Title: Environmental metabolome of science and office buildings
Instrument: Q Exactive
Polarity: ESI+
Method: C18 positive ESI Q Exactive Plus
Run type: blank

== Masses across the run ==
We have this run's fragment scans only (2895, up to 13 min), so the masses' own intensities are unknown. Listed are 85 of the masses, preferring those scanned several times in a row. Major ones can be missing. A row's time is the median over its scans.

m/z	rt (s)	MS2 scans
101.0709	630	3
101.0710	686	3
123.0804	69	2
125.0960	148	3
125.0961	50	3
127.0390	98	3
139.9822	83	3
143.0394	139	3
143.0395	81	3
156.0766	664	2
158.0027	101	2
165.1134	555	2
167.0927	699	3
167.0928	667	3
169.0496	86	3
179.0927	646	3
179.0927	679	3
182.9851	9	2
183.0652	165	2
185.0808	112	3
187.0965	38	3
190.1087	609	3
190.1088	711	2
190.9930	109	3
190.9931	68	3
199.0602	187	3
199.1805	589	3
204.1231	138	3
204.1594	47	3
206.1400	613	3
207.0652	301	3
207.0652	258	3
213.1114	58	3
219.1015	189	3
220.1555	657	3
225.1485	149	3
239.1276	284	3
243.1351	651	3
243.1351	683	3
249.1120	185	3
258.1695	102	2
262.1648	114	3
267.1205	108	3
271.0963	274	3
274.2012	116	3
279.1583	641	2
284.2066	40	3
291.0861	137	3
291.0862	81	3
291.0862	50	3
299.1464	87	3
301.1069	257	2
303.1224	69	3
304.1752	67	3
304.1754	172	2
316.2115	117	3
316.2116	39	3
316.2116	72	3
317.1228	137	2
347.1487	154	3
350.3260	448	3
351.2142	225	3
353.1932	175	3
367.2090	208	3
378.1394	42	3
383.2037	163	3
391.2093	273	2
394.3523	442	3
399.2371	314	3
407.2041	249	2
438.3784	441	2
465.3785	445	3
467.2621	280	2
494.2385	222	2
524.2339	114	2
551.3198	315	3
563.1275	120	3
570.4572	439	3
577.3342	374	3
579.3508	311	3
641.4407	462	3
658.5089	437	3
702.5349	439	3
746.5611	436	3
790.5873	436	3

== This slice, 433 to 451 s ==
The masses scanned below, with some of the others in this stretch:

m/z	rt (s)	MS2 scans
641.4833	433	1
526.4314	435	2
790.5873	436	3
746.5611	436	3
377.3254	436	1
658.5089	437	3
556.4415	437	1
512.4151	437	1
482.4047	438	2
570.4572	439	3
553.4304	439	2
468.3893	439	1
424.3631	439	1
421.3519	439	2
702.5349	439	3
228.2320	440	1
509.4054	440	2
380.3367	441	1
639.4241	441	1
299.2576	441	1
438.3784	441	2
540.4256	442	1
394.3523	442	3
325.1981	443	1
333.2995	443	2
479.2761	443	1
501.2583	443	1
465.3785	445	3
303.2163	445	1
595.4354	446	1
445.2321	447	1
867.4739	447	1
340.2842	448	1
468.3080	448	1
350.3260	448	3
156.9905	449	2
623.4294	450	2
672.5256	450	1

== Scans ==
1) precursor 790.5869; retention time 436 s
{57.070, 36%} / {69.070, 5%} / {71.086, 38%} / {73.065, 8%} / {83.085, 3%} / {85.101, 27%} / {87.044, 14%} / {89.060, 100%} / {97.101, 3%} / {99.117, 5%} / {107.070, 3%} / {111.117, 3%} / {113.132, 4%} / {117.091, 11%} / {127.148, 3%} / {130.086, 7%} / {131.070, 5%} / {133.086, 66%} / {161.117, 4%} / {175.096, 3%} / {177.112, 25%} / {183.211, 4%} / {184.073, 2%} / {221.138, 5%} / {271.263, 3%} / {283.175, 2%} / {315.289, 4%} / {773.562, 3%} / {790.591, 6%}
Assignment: C39H84NO14+; most likely C39H80O14 as [M+NH4]+. No structure assigned. Estimated probability 0.90. Class: Organooxygen compounds.
Possible structures for C39H80O14 [M+NH4]+ (probability): CCCCCCCCCCCCCOCCOCCOCCOCCOCCOCCOCCOCCOCCOCCOCCOCCOCCO: 0.26; CC(C)CCCCCCCCCCOCCOCCOCCOCCOCCOCCOCCOCCOCCOCCOCCOCCOCCO: 0.05; something else: 0.69
Annotated peaks: 790.591 C39H84NO14+ precursor; 221.138 C10H21O5+; 177.112 C8H17O4+; 133.086 C6H13O3+; 131.070 C6H11O3+; 117.091 C6H13O2+; 99.117 C7H15+; 89.060 C4H9O2+; 87.044 C4H7O2+; 85.101 C6H13+; 73.065 C4H9O+; 71.086 C5H11+; 69.070 C5H9+; 57.070 C4H9+

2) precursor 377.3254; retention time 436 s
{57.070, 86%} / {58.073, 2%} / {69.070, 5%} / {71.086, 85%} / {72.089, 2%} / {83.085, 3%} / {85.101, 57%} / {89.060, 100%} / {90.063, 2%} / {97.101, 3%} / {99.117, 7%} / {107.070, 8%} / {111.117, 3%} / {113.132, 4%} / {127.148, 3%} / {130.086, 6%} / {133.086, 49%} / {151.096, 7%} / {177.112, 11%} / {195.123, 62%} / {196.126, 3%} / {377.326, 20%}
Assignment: Tentatively 2-[2-[2-(2-tridecoxyethoxy)ethoxy]ethoxy]ethanol, CCCCCCCCCCCCCOCCOCCOCCOCCO or a related isomer (C21H44O5, [M+H]+). Estimated probability 0.58. Class: Organooxygen compounds.
Annotated peaks: 377.326 C21H45O5+ precursor; 195.123 C8H19O5+; 151.096 C6H15O4+; 107.070 C4H11O3+; 99.117 C7H15+; 85.101 C6H13+; 71.086 C5H11+; 69.070 C5H9+; 57.070 C4H9+

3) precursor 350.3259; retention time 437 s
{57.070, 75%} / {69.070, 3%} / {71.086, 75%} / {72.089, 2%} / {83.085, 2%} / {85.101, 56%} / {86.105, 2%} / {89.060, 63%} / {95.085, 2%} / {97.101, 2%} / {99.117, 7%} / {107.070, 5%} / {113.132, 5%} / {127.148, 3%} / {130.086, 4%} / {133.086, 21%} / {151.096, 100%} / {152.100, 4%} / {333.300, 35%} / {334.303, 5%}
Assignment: Tentatively 2-[2-(2-tridecoxyethoxy)ethoxy]ethanol, CCCCCCCCCCCCCOCCOCCOCCO or a related isomer (C19H40O4, [M+NH4]+). Estimated probability 0.58. Class: Organooxygen compounds.
Annotated peaks: 333.300 C19H41O4+ (NH3 lost); 151.096 C6H15O4+; 113.132 C8H17+; 107.070 C4H11O3+; 99.117 C7H15+; 85.101 C6H13+; 71.086 C5H11+; 57.070 C4H9+

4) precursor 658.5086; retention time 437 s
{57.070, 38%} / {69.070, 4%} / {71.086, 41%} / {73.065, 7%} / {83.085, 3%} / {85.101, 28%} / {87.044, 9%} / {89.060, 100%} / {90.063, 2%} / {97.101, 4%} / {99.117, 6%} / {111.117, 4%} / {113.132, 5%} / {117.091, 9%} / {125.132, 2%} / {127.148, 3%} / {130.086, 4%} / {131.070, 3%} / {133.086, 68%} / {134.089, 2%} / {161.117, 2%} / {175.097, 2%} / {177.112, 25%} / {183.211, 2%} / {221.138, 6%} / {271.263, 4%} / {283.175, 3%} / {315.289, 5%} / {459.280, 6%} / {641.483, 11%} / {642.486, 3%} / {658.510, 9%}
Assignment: Tentatively C13-Alcohol-10-ethoxylate, CCCCCCCCCCCCCOCCOCCOCCOCCOCCOCCOCCOCCOCCOCCO or a related isomer (C33H68O11, [M+NH4]+). Estimated probability 0.53. Class: Organooxygen compounds.
Possible structures for C33H68O11 [M+NH4]+ (probability): C13-Alcohol-10-ethoxylate, CCCCCCCCCCCCCOCCOCCOCCOCCOCCOCCOCCOCCOCCOCCO: 0.38; CC(C)CCCCCCCCCCOCCOCCOCCOCCOCCOCCOCCOCCOCCOCCO: 0.04; something else: 0.58
Annotated peaks: 658.510 C33H72NO11+ precursor; 641.483 C33H69O11+ (NH3 lost); 459.280 C20H43O11+; 315.289 C19H39O3+; 221.138 C10H21O5+; 177.112 C8H17O4+; 133.086 C6H13O3+; 117.091 C6H13O2+; 113.132 C8H17+; 111.117 C8H15+; 99.117 C7H15+; 89.060 C4H9O2+; 87.044 C4H7O2+; 85.101 C6H13+; 73.065 C4H9O+; 71.086 C5H11+; 69.070 C5H9+; 57.070 C4H9+

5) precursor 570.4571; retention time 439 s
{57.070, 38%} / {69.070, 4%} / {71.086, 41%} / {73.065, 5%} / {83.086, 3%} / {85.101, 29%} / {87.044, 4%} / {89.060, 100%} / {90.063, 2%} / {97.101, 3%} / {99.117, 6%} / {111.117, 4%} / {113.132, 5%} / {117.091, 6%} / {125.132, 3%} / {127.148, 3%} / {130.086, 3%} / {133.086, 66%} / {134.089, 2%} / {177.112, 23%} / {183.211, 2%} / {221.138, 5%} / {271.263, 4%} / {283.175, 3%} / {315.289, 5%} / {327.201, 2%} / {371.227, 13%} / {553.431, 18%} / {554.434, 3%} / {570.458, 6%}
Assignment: Tentatively CCCCCCCCCCCCCOCCOCCOCCOCCOCCOCCOCCOCCO or a related isomer (C29H60O9, [M+NH4]+). Estimated probability 0.52. Class: Organooxygen compounds.
Possible structures for C29H60O9 [M+NH4]+ (probability): CCCCCCCCCCCCCOCCOCCOCCOCCOCCOCCOCCOCCO: 0.41; CC(C)CCCCCCCCCCOCCOCCOCCOCCOCCOCCOCCOCCO: 0.10; something else: 0.49
Annotated peaks: 570.458 C29H64NO9+ precursor; 553.431 C29H61O9+ (NH3 lost); 371.227 C16H35O9+; 271.263 C17H35O2+; 221.138 C10H21O5+; 177.112 C8H17O4+; 133.086 C6H13O3+; 117.091 C6H13O2+; 113.132 C8H17+; 111.117 C8H15+; 99.117 C7H15+; 89.060 C4H9O2+; 87.044 C4H7O2+; 85.101 C6H13+; 73.065 C4H9O+; 71.086 C5H11+; 69.070 C5H9+; 57.070 C4H9+

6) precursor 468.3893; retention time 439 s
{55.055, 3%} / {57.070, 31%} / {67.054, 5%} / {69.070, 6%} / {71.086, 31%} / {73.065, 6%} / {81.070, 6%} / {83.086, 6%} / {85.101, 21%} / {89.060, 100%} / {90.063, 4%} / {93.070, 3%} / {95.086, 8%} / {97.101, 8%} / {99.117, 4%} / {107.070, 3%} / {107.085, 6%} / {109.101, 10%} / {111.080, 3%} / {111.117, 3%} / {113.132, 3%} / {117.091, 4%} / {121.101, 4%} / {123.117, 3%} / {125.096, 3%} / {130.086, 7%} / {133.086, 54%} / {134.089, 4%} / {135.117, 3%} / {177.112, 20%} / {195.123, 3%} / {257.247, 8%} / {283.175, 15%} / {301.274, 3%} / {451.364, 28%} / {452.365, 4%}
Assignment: Tentatively Hexaethylene glycol monododecyl ether, CCCCCCCCCCCCOCCOCCOCCOCCOCCOCCO or a related isomer (C24H50O7, [M+NH4]+). Estimated probability 0.56. Class: Organooxygen compounds.
Annotated peaks: 451.364 C24H51O7+ (NH3 lost); 283.175 C12H27O7+; 257.247 C16H33O2+; 117.091 C6H13O2+; 109.101 C8H13+; 107.085 C8H11+; 99.117 C7H15+; 97.101 C7H13+; 95.086 C7H11+; 85.101 C6H13+; 83.086 C6H11+; 81.070 C6H9+; 73.065 C4H9O+; 71.086 C5H11+; 69.070 C5H9+; 67.054 C5H7+; 57.070 C4H9+

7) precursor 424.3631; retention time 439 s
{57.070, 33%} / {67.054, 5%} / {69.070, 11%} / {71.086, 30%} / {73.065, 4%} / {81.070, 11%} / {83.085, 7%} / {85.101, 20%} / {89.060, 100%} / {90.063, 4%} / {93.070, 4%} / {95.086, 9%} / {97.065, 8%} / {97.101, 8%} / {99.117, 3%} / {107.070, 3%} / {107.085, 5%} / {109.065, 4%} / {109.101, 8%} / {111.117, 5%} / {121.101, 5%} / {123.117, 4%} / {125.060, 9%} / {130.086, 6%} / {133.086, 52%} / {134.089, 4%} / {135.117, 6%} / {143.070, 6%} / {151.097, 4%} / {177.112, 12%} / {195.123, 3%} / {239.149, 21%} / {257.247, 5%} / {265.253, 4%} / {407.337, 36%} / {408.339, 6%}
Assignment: Tentatively Laureth-5, CCCCCCCCCCCCOCCOCCOCCOCCOCCO or a related isomer (C22H46O6, [M+NH4]+). Estimated probability 0.67. Class: Organooxygen compounds.
Annotated peaks: 407.337 C22H47O6+ (NH3 lost); 239.149 C10H23O6+; 143.070 C7H11O3+; 135.117 C10H15+; 125.060 C7H9O2+; 111.117 C8H15+; 109.101 C8H13+; 107.085 C8H11+; 97.101 C7H13+; 97.065 C6H9O+; 95.086 C7H11+; 85.101 C6H13+; 83.085 C6H11+; 81.070 C6H9+; 73.065 C4H9O+; 71.086 C5H11+; 69.070 C5H9+; 67.054 C5H7+; 57.070 C4H9+

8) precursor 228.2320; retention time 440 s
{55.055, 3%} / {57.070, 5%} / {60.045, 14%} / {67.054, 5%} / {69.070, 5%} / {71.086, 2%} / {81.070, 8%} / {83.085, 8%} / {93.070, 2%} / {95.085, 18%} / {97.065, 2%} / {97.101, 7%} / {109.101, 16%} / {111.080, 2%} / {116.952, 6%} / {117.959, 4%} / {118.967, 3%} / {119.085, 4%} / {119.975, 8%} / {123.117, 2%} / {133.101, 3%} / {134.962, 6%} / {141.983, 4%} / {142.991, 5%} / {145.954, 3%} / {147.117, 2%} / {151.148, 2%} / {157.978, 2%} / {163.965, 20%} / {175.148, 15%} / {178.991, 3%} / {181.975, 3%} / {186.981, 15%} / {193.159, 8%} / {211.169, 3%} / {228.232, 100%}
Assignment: Ion formula probably C14H30NO+.

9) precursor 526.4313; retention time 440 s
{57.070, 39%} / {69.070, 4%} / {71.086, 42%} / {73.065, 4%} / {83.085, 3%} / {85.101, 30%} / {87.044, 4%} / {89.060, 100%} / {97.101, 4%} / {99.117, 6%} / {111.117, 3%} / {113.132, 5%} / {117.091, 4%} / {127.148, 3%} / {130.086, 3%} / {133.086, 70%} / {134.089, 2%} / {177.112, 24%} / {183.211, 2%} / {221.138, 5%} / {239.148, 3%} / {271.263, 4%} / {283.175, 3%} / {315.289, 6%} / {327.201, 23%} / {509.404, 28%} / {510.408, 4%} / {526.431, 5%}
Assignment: Tentatively CCCCCCCCCCCCCOCCOCCOCCOCCOCCOCCOCCO or a related isomer (C27H56O8, [M+NH4]+). Estimated probability 0.68. Class: Organooxygen compounds.
Annotated peaks: 526.431 C27H60NO8+ precursor; 509.404 C27H57O8+ (NH3 lost); 327.201 C14H31O8+; 113.132 C8H17+; 99.117 C7H15+; 85.101 C6H13+; 71.086 C5H11+; 57.070 C4H9+

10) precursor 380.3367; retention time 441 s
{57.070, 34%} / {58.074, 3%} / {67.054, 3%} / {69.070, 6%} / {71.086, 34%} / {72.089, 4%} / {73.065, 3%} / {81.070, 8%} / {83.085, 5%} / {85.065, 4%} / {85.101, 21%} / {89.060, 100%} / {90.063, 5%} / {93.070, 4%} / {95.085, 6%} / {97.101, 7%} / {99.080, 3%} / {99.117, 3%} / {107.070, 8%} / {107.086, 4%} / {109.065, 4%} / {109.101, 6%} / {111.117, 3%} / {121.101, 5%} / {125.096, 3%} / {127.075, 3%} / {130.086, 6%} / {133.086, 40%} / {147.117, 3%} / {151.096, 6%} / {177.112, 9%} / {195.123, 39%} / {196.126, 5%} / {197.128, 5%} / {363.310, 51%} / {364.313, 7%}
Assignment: [M+NH4]+ of C20H42O5; probably 3,6,9,12-Tetraoxatetracosan-1-ol, CCCCCCCCCCCCOCCOCCOCCOCCO or a near isomer. Estimated probability 0.78. Class: Organooxygen compounds.
Annotated peaks: 363.310 C20H43O5+ (NH3 lost); 195.123 C8H19O5+; 151.096 C6H15O4+; 109.101 C8H13+; 109.065 C7H9O+; 107.086 C8H11+; 107.070 C4H11O3+; 97.101 C7H13+; 95.085 C7H11+; 93.070 C7H9+; 85.101 C6H13+; 83.085 C6H11+; 81.070 C6H9+; 71.086 C5H11+; 69.070 C5H9+; 57.070 C4H9+

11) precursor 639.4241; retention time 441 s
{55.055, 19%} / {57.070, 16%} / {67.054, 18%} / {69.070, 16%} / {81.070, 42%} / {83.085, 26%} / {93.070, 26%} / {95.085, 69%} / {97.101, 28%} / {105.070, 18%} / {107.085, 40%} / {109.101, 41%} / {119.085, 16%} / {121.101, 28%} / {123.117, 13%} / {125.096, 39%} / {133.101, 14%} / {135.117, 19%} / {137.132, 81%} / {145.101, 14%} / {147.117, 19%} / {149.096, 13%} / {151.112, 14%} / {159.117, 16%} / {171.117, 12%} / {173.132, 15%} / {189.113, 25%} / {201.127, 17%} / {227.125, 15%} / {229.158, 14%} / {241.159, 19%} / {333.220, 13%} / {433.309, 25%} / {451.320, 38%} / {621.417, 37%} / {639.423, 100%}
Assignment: Best formula C39H58O7 as [M+H]+; not identified further.
Annotated peaks: 639.423 C39H59O7+ precursor; 621.417 C39H57O6+ (H2O lost); 451.320 C30H43O3+; 433.309 C30H41O2+; 333.220 C24H29O+; 241.159 C17H21O+; 229.158 C16H21O+; 201.127 C14H17O+; 189.113 C9H17O4+; 173.132 C13H17+; 171.117 C13H15+; 159.117 C12H15+; 151.112 C10H15O+; 149.096 C10H13O+; 147.117 C11H15+; 145.101 C11H13+; 137.132 C10H17+; 135.117 C10H15+; 133.101 C10H13+; 123.117 C9H15+; 119.085 C9H11+; 109.101 C8H13+; 107.085 C8H11+; 105.070 C8H9+; 97.101 C7H13+; 95.085 C7H11+; 93.070 C7H9+; 83.085 C6H11+; 81.070 C6H9+; 69.070 C5H9+; 67.054 C5H7+; 57.070 C4H9+; 55.055 C4H7+

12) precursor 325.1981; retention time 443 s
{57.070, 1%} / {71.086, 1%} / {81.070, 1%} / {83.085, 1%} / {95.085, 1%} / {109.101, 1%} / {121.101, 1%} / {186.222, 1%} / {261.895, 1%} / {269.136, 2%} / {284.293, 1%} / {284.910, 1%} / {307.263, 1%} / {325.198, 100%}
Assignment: Ion formula probably C16H30NaO5+. Estimated probability 0.51.
Annotated peaks: 325.198 C16H30NaO5+ precursor; 269.136 C12H22NaO5+ (C4H8 lost); 109.101 C8H13+; 95.085 C7H11+; 83.085 C6H11+; 81.070 C6H9+; 71.086 C5H11+; 57.070 C4H9+

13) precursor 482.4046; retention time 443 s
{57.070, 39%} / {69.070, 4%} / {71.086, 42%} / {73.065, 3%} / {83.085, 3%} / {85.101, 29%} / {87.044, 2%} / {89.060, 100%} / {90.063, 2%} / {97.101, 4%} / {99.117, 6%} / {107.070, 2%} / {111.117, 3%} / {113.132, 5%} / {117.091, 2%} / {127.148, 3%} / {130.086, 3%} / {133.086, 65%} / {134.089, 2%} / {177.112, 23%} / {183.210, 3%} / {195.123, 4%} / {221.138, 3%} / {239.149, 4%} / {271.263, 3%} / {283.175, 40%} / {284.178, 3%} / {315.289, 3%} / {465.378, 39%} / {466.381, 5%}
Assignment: C25H56NO7+; most likely C25H52O7 as [M+NH4]+. No structure assigned. Estimated probability 0.82. Class: Organooxygen compounds. A better scan would help confirm this.
Possible structures for C25H52O7 [M+NH4]+ (probability): CCCCCCCCCCCCCOCCOCCOCCOCCOCCOCCO: 0.22; CCCCCCCCCCCC(C)OCCOCCOCCOCCOCCOCCO (in silico): 0.06; something else: 0.72
Annotated peaks: 465.378 C25H53O7+ (NH3 lost); 283.175 C12H27O7+; 239.149 C10H23O6+; 113.132 C8H17+; 99.117 C7H15+; 85.101 C6H13+; 71.086 C5H11+; 57.070 C4H9+

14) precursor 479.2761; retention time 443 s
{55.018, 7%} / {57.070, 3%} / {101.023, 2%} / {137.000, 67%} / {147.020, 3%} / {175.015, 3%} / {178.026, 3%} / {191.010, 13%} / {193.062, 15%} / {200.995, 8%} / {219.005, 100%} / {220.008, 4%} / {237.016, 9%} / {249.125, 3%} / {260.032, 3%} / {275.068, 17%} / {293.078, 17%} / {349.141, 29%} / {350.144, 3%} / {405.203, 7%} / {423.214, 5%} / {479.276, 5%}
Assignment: Candidate ion formulas, none certain: C23H44O8P+ 0.61. If right, neutral C23H43O8P, [M+H]+. Under C23H44O8P+: fragments: 423.214 C19H36O8P+, 405.203 C19H34O7P+, 349.141 C15H26O7P+, 293.078 C11H18O7P+, 237.016 C7H10O7P+, 219.005 C7H8O6P+, 200.995 C7H6O5P+, 193.062 C7H14O4P+, 191.010 C6H8O5P+, 137.000 C3H6O4P+, 55.018 C3H3O+.

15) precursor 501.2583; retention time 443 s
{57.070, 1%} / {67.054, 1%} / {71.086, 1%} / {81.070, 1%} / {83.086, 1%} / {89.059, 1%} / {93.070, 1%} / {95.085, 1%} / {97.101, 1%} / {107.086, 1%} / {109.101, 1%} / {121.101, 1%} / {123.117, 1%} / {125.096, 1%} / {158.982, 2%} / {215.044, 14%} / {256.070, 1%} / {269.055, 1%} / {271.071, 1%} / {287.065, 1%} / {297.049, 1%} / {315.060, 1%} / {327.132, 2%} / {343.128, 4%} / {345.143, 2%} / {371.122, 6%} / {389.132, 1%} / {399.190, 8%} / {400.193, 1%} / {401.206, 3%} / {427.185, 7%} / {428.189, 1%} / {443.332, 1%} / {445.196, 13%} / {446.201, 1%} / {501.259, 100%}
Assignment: Neutral losses: C4H8 to 445.196. Low-mass fragments fit 123.117 C9H15+, 109.101 C8H13+, 107.086 C8H11+, 97.101 C7H13+, 95.085 C7H11+, 93.070 C7H9+, 89.059 C4H9O2+, 83.086 C6H11+, 81.070 C6H9+, 71.086 C5H11+, 57.070 C4H9+. Candidate ion formulas, none certain: C23H43NaO8P+ 0.08.

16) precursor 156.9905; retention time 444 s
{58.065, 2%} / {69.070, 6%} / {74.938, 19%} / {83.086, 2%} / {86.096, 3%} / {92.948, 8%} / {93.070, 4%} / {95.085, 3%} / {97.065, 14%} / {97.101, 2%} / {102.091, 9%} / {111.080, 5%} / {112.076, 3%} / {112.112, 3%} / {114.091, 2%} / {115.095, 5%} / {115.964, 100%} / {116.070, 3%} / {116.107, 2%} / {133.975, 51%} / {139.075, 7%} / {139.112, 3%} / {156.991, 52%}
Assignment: Reads as inorganic or metal-containing ion. A better scan would help confirm this. Estimated probability 0.78.

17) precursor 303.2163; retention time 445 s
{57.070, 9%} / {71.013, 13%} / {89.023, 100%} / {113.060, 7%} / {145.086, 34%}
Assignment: [M+H]+ of C16H30O5; best candidate, uncertain: dibutyl 2-butoxybutanedioate, CCCCOC(=O)CC(OCCCC)C(=O)OCCCC. Estimated probability 0.60.
Possible structures for C16H30O5 [M+H]+ (probability): dibutyl 2-butoxybutanedioate, CCCCOC(=O)CC(OCCCC)C(=O)OCCCC: 0.60; bis(2-methylpropyl) 2-(2-methylpropoxy)butanedioate, CC(C)COC(=O)CC(OCC(C)C)C(=O)OCC(C)C: 0.09; something else: 0.31
Annotated peaks: 145.086 C7H13O3+; 113.060 C6H9O2+; 89.023 C3H5O3+; 71.013 C3H3O2+; 57.070 C4H9+

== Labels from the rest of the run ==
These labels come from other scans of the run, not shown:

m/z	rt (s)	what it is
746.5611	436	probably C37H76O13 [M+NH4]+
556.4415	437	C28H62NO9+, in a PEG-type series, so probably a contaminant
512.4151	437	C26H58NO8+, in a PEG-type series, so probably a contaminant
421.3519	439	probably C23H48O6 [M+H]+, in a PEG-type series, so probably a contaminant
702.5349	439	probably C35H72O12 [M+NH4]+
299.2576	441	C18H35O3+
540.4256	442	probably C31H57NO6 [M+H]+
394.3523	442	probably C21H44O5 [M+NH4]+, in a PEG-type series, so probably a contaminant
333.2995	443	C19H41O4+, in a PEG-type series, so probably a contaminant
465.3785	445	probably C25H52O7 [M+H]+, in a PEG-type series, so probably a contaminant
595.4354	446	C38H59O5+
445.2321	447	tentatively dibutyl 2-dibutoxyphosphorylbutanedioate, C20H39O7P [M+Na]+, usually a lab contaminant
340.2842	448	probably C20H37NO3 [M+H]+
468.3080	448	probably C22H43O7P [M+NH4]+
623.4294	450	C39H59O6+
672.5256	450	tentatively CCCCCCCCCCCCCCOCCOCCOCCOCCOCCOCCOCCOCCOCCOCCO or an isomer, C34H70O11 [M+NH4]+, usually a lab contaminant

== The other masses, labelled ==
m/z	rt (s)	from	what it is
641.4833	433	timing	probably [M+H]+ of the molecule that gives 658.5089 (tentatively C13-Alcohol-10-ethoxylate or an isomer), usually a lab contaminant
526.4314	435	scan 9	tentatively CCCCCCCCCCCCCOCCOCCOCCOCCOCCOCCOCCO or an isomer, C27H56O8 [M+NH4]+, usually a lab contaminant
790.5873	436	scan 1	probably C39H80O14 [M+NH4]+
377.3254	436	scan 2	tentatively 2-[2-[2-(2-tridecoxyethoxy)ethoxy]ethoxy]ethanol or an isomer, C21H44O5 [M+H]+, usually a lab contaminant
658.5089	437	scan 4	tentatively C13-Alcohol-10-ethoxylate or an isomer, C33H68O11 [M+NH4]+, usually a lab contaminant
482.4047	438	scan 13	probably C25H52O7 [M+NH4]+, in a PEG-type series, so probably a contaminant
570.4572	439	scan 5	tentatively CCCCCCCCCCCCCOCCOCCOCCOCCOCCOCCOCCOCCO or an isomer, C29H60O9 [M+NH4]+, usually a lab contaminant
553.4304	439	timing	probably [M+H]+ of the molecule that gives 570.4572 (tentatively CCCCCCCCCCCCCOCCOCCOCCOCCOCCOCCOCCOCCO or an isomer), usually a lab contaminant
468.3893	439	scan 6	tentatively Hexaethylene glycol monododecyl ether or an isomer, C24H50O7 [M+NH4]+, usually a lab contaminant
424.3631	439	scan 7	tentatively Laureth-5 or an isomer, C22H46O6 [M+NH4]+, usually a lab contaminant
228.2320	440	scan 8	tentatively C14H30NO+
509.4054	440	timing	probably [M+H]+ of the molecule that gives 526.4314 (tentatively CCCCCCCCCCCCCOCCOCCOCCOCCOCCOCCOCCO or an isomer), usually a lab contaminant
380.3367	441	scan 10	likely 3,6,9,12-Tetraoxatetracosan-1-ol or an isomer, C20H42O5 [M+NH4]+, usually a lab contaminant
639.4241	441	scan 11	probably C39H58O7 [M+H]+
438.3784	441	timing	probably [M+NH4]+ of the molecule that gives 421.3519 (C23H48O6), in a PEG-type series, so probably a contaminant
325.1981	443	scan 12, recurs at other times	tentatively C16H30NaO5+ (perhaps background, or a peak's tail)
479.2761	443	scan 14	unknown
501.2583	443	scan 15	unknown
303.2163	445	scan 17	tentatively dibutyl 2-butoxybutanedioate, C16H30O5 [M+H]+, usually a lab contaminant
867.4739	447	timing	probably [2M+Na]+ of the molecule that gives 445.2321 (tentatively dibutyl 2-dibutoxyphosphorylbutanedioate), usually a lab contaminant
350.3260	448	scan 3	tentatively 2-[2-(2-tridecoxyethoxy)ethoxy]ethanol or an isomer, C19H40O4 [M+NH4]+, usually a lab contaminant
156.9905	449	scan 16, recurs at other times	probably an inorganic or metal-containing ion (perhaps background, or a peak's tail)

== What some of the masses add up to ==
- At 435 s, 2 masses probably come from one molecule, tentatively CCCCCCCCCCCCCOCCOCCOCCOCCOCCOCCOCCO or an isomer (C27H56O8), usually a lab contaminant: 526.4314 [M+NH4]+ and 509.4054 [M+H]+.
- At 437 s, 2 masses probably come from one molecule, tentatively C13-Alcohol-10-ethoxylate or an isomer (C33H68O11), usually a lab contaminant: 658.5089 [M+NH4]+ and 641.4833 [M+H]+.
- At 439 s, 2 masses probably come from one molecule, tentatively CCCCCCCCCCCCCOCCOCCOCCOCCOCCOCCOCCOCCO or an isomer (C29H60O9), usually a lab contaminant: 570.4572 [M+NH4]+ and 553.4304 [M+H]+.
- At 439 s, 2 masses probably come from one molecule, C23H48O6, in a PEG-type series, so probably a contaminant: 421.3519 [M+H]+ and 438.3784 [M+NH4]+.
- At 447 s, 2 masses probably come from one molecule, tentatively dibutyl 2-dibutoxyphosphorylbutanedioate (C20H39O7P), usually a lab contaminant: 445.2321 [M+Na]+ and 867.4739 [2M+Na]+.